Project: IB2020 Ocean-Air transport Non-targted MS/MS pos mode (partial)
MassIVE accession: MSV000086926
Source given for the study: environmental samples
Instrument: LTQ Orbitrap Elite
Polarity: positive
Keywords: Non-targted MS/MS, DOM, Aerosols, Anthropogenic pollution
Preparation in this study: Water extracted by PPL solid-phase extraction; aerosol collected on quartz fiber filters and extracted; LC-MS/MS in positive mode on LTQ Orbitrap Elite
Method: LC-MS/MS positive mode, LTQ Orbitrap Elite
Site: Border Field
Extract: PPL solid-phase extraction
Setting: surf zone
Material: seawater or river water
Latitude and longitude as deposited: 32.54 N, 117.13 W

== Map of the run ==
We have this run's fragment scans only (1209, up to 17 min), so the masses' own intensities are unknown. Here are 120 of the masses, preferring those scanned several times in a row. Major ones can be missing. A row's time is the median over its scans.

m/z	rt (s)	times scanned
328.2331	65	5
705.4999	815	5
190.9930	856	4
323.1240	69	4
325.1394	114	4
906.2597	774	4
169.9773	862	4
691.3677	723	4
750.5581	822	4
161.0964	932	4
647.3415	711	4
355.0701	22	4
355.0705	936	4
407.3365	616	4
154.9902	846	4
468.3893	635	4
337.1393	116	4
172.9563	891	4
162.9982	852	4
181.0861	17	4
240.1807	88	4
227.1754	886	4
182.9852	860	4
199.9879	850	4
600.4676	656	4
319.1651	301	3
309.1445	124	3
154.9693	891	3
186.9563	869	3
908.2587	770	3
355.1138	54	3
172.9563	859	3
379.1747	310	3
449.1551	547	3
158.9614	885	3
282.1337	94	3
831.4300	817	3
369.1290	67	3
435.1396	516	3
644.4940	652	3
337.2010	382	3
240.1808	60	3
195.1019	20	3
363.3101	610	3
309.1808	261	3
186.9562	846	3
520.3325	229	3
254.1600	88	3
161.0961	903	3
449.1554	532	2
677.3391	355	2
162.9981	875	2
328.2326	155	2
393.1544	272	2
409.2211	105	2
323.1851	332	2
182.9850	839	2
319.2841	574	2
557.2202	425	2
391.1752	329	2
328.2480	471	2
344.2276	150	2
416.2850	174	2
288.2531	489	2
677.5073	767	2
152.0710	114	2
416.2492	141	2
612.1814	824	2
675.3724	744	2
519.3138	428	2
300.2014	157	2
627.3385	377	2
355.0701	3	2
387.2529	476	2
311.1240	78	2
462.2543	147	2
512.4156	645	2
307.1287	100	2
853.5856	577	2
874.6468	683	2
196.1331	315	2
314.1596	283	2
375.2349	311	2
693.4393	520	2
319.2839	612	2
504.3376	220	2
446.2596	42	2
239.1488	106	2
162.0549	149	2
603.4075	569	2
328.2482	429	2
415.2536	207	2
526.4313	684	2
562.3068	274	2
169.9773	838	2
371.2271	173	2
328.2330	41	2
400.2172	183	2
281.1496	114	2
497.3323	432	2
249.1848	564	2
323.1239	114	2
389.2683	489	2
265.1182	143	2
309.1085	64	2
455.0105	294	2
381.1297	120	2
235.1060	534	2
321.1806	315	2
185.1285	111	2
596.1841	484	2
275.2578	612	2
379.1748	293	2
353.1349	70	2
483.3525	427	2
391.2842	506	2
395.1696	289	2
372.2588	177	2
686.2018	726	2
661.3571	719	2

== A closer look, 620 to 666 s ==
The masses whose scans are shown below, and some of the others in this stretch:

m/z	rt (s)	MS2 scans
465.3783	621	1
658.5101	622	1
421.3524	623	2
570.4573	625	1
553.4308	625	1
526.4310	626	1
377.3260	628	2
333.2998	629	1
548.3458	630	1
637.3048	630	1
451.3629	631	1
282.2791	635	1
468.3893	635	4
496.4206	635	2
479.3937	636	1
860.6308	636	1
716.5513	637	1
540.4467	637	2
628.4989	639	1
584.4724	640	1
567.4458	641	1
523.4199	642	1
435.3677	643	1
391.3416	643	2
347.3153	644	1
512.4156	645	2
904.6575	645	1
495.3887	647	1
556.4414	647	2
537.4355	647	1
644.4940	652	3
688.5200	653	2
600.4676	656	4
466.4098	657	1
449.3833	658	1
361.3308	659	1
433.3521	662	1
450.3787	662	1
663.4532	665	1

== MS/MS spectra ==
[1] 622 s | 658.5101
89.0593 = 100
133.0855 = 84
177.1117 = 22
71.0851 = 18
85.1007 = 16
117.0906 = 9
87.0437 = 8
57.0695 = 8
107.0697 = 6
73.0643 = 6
Tentatively C13-Alcohol-10-ethoxylate, CCCCCCCCCCCCCOCCOCCOCCOCCOCCOCCOCCOCCOCCOCCO or a related isomer (C33H68O11, [M+NH4]+). Estimated probability 0.52.
Candidates for C33H68O11 [M+NH4]+, with the chance of each: C13-Alcohol-10-ethoxylate, CCCCCCCCCCCCCOCCOCCOCCOCCOCCOCCOCCOCCOCCOCCO 0.25; CC(C)CCCCCCCCCCOCCOCCOCCOCCOCCOCCOCCOCCOCCOCCO 0.04; other 0.71
Peak assignments: 177.1117 = C8H17O4+; 133.0855 = C6H13O3+; 117.0906 = C6H13O2+; 107.0697 = C4H11O3+; 89.0593 = C4H9O2+; 87.0437 = C4H7O2+; 85.1007 = C6H13+; 73.0643 = C4H9O+; 71.0851 = C5H11+; 57.0695 = C4H9+

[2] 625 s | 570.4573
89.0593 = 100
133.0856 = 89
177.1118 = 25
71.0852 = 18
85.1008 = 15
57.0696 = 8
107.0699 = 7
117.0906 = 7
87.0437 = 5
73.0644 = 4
Tentatively CCCCCCCCCCCCCOCCOCCOCCOCCOCCOCCOCCOCCO or a related isomer (C29H60O9, [M+NH4]+). Estimated probability 0.52.
Candidates for C29H60O9 [M+NH4]+, with the chance of each: CCCCCCCCCCCCCOCCOCCOCCOCCOCCOCCOCCOCCO 0.24; CC(C)CCCCCCCCCCOCCOCCOCCOCCOCCOCCOCCOCCO 0.10; other 0.66
Peak assignments: 177.1118 = C8H17O4+; 133.0856 = C6H13O3+; 117.0906 = C6H13O2+; 107.0699 = C4H11O3+; 89.0593 = C4H9O2+; 87.0437 = C4H7O2+; 85.1008 = C6H13+; 73.0644 = C4H9O+; 71.0852 = C5H11+; 57.0696 = C4H9+

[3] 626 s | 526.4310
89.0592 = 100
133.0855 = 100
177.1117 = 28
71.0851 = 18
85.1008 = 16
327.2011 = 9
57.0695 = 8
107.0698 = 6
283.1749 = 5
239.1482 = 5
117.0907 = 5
Tentatively CCCCCCCCCCCCCOCCOCCOCCOCCOCCOCCOCCO or a related isomer (C27H56O8, [M+NH4]+). Estimated probability 0.52.
Candidates for C27H56O8 [M+NH4]+, with the chance of each: CCCCCCCCCCCCCOCCOCCOCCOCCOCCOCCOCCO 0.40; CC(C)CCCCCCCCCCOCCOCCOCCOCCOCCOCCOCCO 0.04; other 0.56
Peak assignments: 327.2011 = C14H31O8+; 283.1749 = C12H27O7+; 239.1482 = C10H23O6+; 117.0907 = C6H13O2+; 107.0698 = C4H11O3+; 85.1008 = C6H13+; 71.0851 = C5H11+; 57.0695 = C4H9+

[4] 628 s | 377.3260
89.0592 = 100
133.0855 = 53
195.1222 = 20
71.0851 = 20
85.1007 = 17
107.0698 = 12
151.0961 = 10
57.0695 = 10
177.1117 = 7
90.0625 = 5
Tentatively 2-[2-[2-(2-tridecoxyethoxy)ethoxy]ethoxy]ethanol, CCCCCCCCCCCCCOCCOCCOCCOCCO or a related isomer (C21H44O5, [M+H]+). Estimated probability 0.58.
Peak assignments: 195.1222 = C8H19O5+; 151.0961 = C6H15O4+; 107.0698 = C4H11O3+; 85.1007 = C6H13+; 71.0851 = C5H11+; 57.0695 = C4H9+

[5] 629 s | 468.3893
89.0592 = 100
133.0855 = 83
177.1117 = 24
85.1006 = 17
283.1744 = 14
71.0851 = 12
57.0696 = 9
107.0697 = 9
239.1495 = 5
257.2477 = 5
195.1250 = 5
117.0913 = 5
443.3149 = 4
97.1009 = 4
Tentatively Hexaethylene glycol monododecyl ether, CCCCCCCCCCCCOCCOCCOCCOCCOCCOCCO or a related isomer (C24H50O7, [M+NH4]+). Estimated probability 0.55.
Peak assignments: 283.1744 = C12H27O7+; 117.0913 = C6H13O2+; 107.0697 = C4H11O3+; 97.1009 = C7H13+; 85.1006 = C6H13+; 71.0851 = C5H11+; 57.0696 = C4H9+

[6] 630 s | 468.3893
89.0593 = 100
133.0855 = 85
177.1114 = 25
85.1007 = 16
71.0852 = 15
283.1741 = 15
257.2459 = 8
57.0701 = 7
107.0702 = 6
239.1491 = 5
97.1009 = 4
Ion C24H54NO7+, likely [M+NH4]+ of C24H50O7; structure open. Estimated probability 0.81. Likely class: Organooxygen compounds.
Candidates for C24H50O7 [M+NH4]+, with the chance of each: Hexaethylene glycol monododecyl ether, CCCCCCCCCCCCOCCOCCOCCOCCOCCOCCO 0.38; CCCCCCCCCCC(C)OCCOCCOCCOCCOCCOCCO (in silico) 0.05; other 0.57
Peak assignments: 283.1741 = C12H27O7+; 257.2459 = C16H33O2+; 239.1491 = C10H23O6+; 107.0702 = C4H11O3+; 97.1009 = C7H13+; 85.1007 = C6H13+; 71.0852 = C5H11+; 57.0701 = C4H9+

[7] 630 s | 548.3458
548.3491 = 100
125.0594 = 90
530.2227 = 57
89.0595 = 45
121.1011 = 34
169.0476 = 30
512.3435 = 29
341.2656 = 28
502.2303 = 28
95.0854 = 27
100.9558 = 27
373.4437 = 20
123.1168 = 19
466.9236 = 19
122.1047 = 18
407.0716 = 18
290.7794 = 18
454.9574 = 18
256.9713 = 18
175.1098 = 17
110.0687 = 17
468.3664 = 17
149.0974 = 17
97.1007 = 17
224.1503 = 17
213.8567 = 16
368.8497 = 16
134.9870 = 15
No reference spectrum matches. Formula: undetermined. Fragments with one fitting formula: 125.0594 C7H9O2+, 123.1168 C9H15+, 121.1011 C9H13+, 97.1007 C7H13+, 95.0854 C7H11+, 89.0595 C4H9O2+. Often a marker: 89.0595 (polyethylene glycol unit); isomers are possible.

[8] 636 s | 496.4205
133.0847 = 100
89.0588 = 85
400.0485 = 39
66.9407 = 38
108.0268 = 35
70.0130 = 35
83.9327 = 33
Ion formula probably C26H58NO7+. Estimated probability 0.63.
Candidates for C26H54O7 [M+NH4]+, with the chance of each: 3,6,9,12,15,18-Hexaoxadotriacontan-1-ol, CCCCCCCCCCCCCCOCCOCCOCCOCCOCCOCCO 0.20; CCCCCCCOCCOCCOCCOCCOCCOCCOCCCCCCC 0.03; other 0.77

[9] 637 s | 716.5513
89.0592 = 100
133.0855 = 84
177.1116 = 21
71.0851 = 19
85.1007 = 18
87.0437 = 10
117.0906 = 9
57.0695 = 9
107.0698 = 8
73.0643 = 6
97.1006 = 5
Tentatively CCCCCCCCCCCCCCOCCOCCOCCOCCOCCOCCOCCOCCOCCOCCOCCO or a related isomer (C36H74O12, [M+NH4]+). Estimated probability 0.53.
Candidates for C36H74O12 [M+NH4]+, with the chance of each: CCCCCCCCCCCCCCOCCOCCOCCOCCOCCOCCOCCOCCOCCOCCOCCO 0.39; other 0.61
Peak assignments: 177.1116 = C8H17O4+; 133.0855 = C6H13O3+; 117.0906 = C6H13O2+; 107.0698 = C4H11O3+; 97.1006 = C7H13+; 89.0592 = C4H9O2+; 87.0437 = C4H7O2+; 85.1007 = C6H13+; 73.0643 = C4H9O+; 71.0851 = C5H11+; 57.0695 = C4H9+

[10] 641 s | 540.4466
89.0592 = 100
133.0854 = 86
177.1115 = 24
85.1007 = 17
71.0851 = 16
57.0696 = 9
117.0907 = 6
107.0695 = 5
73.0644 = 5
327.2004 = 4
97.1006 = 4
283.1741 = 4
Tentatively CCCCCCCCCCCCCCOCCOCCOCCOCCOCCOCCOCCO or a related isomer (C28H58O8, [M+NH4]+). Estimated probability 0.52. Likely class: Organooxygen compounds.
Candidates for C28H58O8 [M+NH4]+, with the chance of each: CCCCCCCCCCCCCCOCCOCCOCCOCCOCCOCCOCCO 0.48; other 0.52
Peak assignments: 327.2004 = C14H31O8+; 283.1741 = C12H27O7+; 117.0907 = C6H13O2+; 107.0695 = C4H11O3+; 97.1006 = C7H13+; 85.1007 = C6H13+; 73.0644 = C4H9O+; 71.0851 = C5H11+; 57.0696 = C4H9+

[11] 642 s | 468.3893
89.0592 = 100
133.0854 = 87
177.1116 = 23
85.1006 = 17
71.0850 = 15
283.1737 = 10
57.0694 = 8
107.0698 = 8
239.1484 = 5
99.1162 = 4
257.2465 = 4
Tentatively Hexaethylene glycol monododecyl ether, CCCCCCCCCCCCOCCOCCOCCOCCOCCOCCO or a related isomer (C24H50O7, [M+NH4]+). Estimated probability 0.56.
Peak assignments: 283.1737 = C12H27O7+; 257.2465 = C16H33O2+; 239.1484 = C10H23O6+; 107.0698 = C4H11O3+; 99.1162 = C7H15+; 85.1006 = C6H13+; 71.0850 = C5H11+; 57.0694 = C4H9+

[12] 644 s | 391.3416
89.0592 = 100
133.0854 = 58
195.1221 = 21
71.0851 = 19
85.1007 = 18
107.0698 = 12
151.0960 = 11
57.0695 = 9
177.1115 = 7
Tentatively 2-[2-[2-(2-tetradecoxyethoxy)ethoxy]ethoxy]ethanol, CCCCCCCCCCCCCCOCCOCCOCCOCCO or a related isomer (C22H46O5, [M+H]+). Estimated probability 0.65.
Peak assignments: 195.1221 = C8H19O5+; 151.0960 = C6H15O4+; 107.0698 = C4H11O3+; 85.1007 = C6H13+; 71.0851 = C5H11+; 57.0695 = C4H9+

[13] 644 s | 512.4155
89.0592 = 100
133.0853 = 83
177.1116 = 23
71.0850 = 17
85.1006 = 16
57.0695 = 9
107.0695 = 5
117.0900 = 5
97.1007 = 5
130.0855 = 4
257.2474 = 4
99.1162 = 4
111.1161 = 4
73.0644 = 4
Tentatively Dodecylheptaglycol, CCCCCCCCCCCCOCCOCCOCCOCCOCCOCCOCCO or a related isomer (C26H54O8, [M+NH4]+). Estimated probability 0.69.
Peak assignments: 257.2474 = C16H33O2+; 177.1116 = C8H17O4+; 133.0853 = C6H13O3+; 117.0900 = C6H13O2+; 111.1161 = C8H15+; 107.0695 = C4H11O3+; 99.1162 = C7H15+; 97.1007 = C7H13+; 89.0592 = C4H9O2+; 85.1006 = C6H13+; 73.0644 = C4H9O+; 71.0850 = C5H11+; 57.0695 = C4H9+

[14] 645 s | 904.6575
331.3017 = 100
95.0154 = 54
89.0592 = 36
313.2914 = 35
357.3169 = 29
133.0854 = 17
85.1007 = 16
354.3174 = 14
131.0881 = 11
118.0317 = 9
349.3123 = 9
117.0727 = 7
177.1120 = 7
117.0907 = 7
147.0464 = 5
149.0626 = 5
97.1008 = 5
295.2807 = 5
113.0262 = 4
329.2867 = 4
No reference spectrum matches. Formula: undetermined. Fragments with one fitting formula: 133.0854 C6H13O3+, 117.0907 C6H13O2+, 89.0592 C4H9O2+, 85.1007 C6H13+. Often a marker: 133.0854 (polyethylene glycol unit), 89.0592 (polyethylene glycol unit); isomers are possible.

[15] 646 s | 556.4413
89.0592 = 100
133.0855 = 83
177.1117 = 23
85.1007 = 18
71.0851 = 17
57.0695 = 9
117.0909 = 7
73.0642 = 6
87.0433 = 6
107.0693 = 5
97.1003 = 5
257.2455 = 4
Tentatively Octaethylene glycol monododecyl ether, CCCCCCCCCCCCOCCOCCOCCOCCOCCOCCOCCOCCO or a related isomer (C28H58O9, [M+NH4]+). Estimated probability 0.53. Likely class: Organooxygen compounds.
Candidates for C28H58O9 [M+NH4]+, with the chance of each: Octaethylene glycol monododecyl ether, CCCCCCCCCCCCOCCOCCOCCOCCOCCOCCOCCOCCO 0.43; other 0.57
Peak assignments: 177.1117 = C8H17O4+; 133.0855 = C6H13O3+; 117.0909 = C6H13O2+; 107.0693 = C4H11O3+; 97.1003 = C7H13+; 89.0592 = C4H9O2+; 87.0433 = C4H7O2+; 85.1007 = C6H13+; 73.0642 = C4H9O+; 71.0851 = C5H11+; 57.0695 = C4H9+

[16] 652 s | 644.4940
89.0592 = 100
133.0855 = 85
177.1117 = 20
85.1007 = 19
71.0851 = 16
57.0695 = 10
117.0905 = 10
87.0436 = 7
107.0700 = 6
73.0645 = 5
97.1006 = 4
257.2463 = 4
Tentatively CCCCCCCCCCCCOCCOCCOCCOCCOCCOCCOCCOCCOCCOCCO or a related isomer (C32H66O11, [M+NH4]+). Estimated probability 0.53. Likely class: Organooxygen compounds.
Peak assignments: 257.2463 = C16H33O2+; 177.1117 = C8H17O4+; 133.0855 = C6H13O3+; 117.0905 = C6H13O2+; 107.0700 = C4H11O3+; 97.1006 = C7H13+; 89.0592 = C4H9O2+; 87.0436 = C4H7O2+; 85.1007 = C6H13+; 73.0645 = C4H9O+; 71.0851 = C5H11+; 57.0695 = C4H9+

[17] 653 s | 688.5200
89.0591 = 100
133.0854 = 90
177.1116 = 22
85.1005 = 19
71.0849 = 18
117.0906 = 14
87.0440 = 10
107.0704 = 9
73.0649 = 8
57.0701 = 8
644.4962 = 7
Tentatively CCCCCCCCCCCCOCCOCCOCCOCCOCCOCCOCCOCCOCCOCCOCCO or a related isomer (C34H70O12, [M+NH4]+). Estimated probability 0.55.
Peak assignments: 177.1116 = C8H17O4+; 133.0854 = C6H13O3+; 117.0906 = C6H13O2+; 107.0704 = C4H11O3+; 89.0591 = C4H9O2+; 87.0440 = C4H7O2+; 85.1005 = C6H13+; 73.0649 = C4H9O+; 71.0849 = C5H11+; 57.0701 = C4H9+

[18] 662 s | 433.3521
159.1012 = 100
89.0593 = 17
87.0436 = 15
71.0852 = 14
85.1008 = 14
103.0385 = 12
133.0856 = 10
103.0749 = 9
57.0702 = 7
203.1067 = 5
Ion C24H49O6+, likely [M+H]+ of C24H48O6; structure open. Estimated probability 0.84.
Peak assignments: 159.1012 = C8H15O3+; 103.0749 = C5H11O2+; 103.0385 = C4H7O3+; 87.0436 = C4H7O2+; 85.1008 = C6H13+; 71.0852 = C5H11+; 57.0702 = C4H9+

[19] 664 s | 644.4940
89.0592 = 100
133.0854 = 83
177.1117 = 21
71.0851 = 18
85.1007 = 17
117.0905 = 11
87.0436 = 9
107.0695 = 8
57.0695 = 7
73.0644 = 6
Tentatively CCCCCCCCCCCCOCCOCCOCCOCCOCCOCCOCCOCCOCCOCCO or a related isomer (C32H66O11, [M+NH4]+). Estimated probability 0.53.
Peak assignments: 177.1117 = C8H17O4+; 133.0854 = C6H13O3+; 117.0905 = C6H13O2+; 107.0695 = C4H11O3+; 89.0592 = C4H9O2+; 87.0436 = C4H7O2+; 85.1007 = C6H13+; 73.0644 = C4H9O+; 71.0851 = C5H11+; 57.0695 = C4H9+

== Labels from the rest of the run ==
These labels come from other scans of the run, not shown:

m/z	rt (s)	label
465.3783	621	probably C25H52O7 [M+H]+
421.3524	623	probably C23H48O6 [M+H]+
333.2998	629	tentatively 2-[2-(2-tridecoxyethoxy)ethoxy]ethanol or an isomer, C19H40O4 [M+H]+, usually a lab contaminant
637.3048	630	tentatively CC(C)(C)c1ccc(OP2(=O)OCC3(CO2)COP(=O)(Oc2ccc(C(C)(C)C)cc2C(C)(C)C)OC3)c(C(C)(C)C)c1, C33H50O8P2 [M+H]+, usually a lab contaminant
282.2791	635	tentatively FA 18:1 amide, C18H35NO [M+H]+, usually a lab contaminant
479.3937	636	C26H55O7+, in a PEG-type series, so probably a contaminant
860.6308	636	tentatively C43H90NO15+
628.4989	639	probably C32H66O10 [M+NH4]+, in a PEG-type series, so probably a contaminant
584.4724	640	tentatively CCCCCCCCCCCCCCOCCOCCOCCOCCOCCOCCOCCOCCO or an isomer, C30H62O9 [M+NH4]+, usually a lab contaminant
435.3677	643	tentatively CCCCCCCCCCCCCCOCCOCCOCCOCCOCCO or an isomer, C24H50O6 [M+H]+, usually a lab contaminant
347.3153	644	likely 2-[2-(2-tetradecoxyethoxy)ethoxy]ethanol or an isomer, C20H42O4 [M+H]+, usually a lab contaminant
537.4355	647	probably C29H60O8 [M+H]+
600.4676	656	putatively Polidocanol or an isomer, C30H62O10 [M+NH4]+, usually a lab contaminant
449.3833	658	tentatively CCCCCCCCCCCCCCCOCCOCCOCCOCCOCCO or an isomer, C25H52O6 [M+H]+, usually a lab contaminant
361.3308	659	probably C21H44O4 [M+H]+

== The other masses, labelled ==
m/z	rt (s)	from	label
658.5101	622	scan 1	tentatively C13-Alcohol-10-ethoxylate or an isomer, C33H68O11 [M+NH4]+, usually a lab contaminant
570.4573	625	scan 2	tentatively CCCCCCCCCCCCCOCCOCCOCCOCCOCCOCCOCCOCCO or an isomer, C29H60O9 [M+NH4]+, usually a lab contaminant
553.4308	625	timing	probably [M+H]+ of the molecule that gives 570.4573 (tentatively CCCCCCCCCCCCCOCCOCCOCCOCCOCCOCCOCCOCCO or an isomer), usually a lab contaminant
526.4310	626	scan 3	tentatively CCCCCCCCCCCCCOCCOCCOCCOCCOCCOCCOCCO or an isomer, C27H56O8 [M+NH4]+, usually a lab contaminant
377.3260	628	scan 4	tentatively 2-[2-[2-(2-tridecoxyethoxy)ethoxy]ethoxy]ethanol or an isomer, C21H44O5 [M+H]+, usually a lab contaminant
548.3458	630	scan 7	unlabelled
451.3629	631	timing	probably [M+H]+ of the molecule that gives 468.3893 (tentatively Hexaethylene glycol monododecyl ether or an isomer), usually a lab contaminant
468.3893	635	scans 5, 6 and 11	tentatively Hexaethylene glycol monododecyl ether or an isomer, C24H50O7 [M+NH4]+, usually a lab contaminant
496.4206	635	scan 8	tentatively C26H58NO7+, in a PEG-type series, so probably a contaminant
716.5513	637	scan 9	tentatively CCCCCCCCCCCCCCOCCOCCOCCOCCOCCOCCOCCOCCOCCOCCOCCO or an isomer, C36H74O12 [M+NH4]+, usually a lab contaminant
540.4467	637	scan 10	tentatively CCCCCCCCCCCCCCOCCOCCOCCOCCOCCOCCOCCO or an isomer, C28H58O8 [M+NH4]+, usually a lab contaminant
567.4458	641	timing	probably [M+H]+ of the molecule that gives 584.4724 (tentatively CCCCCCCCCCCCCCOCCOCCOCCOCCOCCOCCOCCOCCO or an isomer), usually a lab contaminant
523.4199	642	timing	probably [M+H]+ of the molecule that gives 540.4467 (tentatively CCCCCCCCCCCCCCOCCOCCOCCOCCOCCOCCOCCO or an isomer), usually a lab contaminant
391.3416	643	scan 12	tentatively 2-[2-[2-(2-tetradecoxyethoxy)ethoxy]ethoxy]ethanol or an isomer, C22H46O5 [M+H]+, usually a lab contaminant
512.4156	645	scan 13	tentatively Dodecylheptaglycol or an isomer, C26H54O8 [M+NH4]+, usually a lab contaminant
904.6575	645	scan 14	unlabelled
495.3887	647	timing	probably [M+H]+ of the molecule that gives 512.4156 (tentatively Dodecylheptaglycol or an isomer), usually a lab contaminant
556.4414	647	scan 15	tentatively Octaethylene glycol monododecyl ether or an isomer, C28H58O9 [M+NH4]+, usually a lab contaminant
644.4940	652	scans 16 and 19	tentatively CCCCCCCCCCCCOCCOCCOCCOCCOCCOCCOCCOCCOCCOCCO or an isomer, C32H66O11 [M+NH4]+, usually a lab contaminant
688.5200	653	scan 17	tentatively CCCCCCCCCCCCOCCOCCOCCOCCOCCOCCOCCOCCOCCOCCOCCO or an isomer, C34H70O12 [M+NH4]+, usually a lab contaminant
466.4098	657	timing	probably [M+NH4]+ of the molecule that gives 449.3833 (tentatively CCCCCCCCCCCCCCCOCCOCCOCCOCCOCCO or an isomer), usually a lab contaminant
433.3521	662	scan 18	probably C24H48O6 [M+H]+
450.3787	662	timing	probably [M+NH4]+ of the molecule that gives 433.3521 (C24H48O6)
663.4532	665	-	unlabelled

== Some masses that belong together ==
- At 625 s, 2 masses probably come from one molecule, tentatively CCCCCCCCCCCCCOCCOCCOCCOCCOCCOCCOCCOCCO or an isomer (C29H60O9), usually a lab contaminant: 570.4573 [M+NH4]+ and 553.4308 [M+H]+.
- At 635 s, 2 masses probably come from one molecule, tentatively Hexaethylene glycol monododecyl ether or an isomer (C24H50O7), usually a lab contaminant: 468.3893 [M+NH4]+ and 451.3629 [M+H]+.
- At 637 s, 2 masses probably come from one molecule, tentatively CCCCCCCCCCCCCCOCCOCCOCCOCCOCCOCCOCCO or an isomer (C28H58O8), usually a lab contaminant: 540.4467 [M+NH4]+ and 523.4199 [M+H]+.
- At 640 s, 2 masses probably come from one molecule, tentatively CCCCCCCCCCCCCCOCCOCCOCCOCCOCCOCCOCCOCCO or an isomer (C30H62O9), usually a lab contaminant: 584.4724 [M+NH4]+ and 567.4458 [M+H]+.
- At 645 s, 2 masses probably come from one molecule, tentatively Dodecylheptaglycol or an isomer (C26H54O8), usually a lab contaminant: 512.4156 [M+NH4]+ and 495.3887 [M+H]+.
- At 658 s, 2 masses probably come from one molecule, tentatively CCCCCCCCCCCCCCCOCCOCCOCCOCCOCCO or an isomer (C25H52O6), usually a lab contaminant: 449.3833 [M+H]+ and 466.4098 [M+NH4]+.
- At 662 s, 2 masses probably come from one molecule, C24H48O6: 433.3521 [M+H]+ and 450.3787 [M+NH4]+.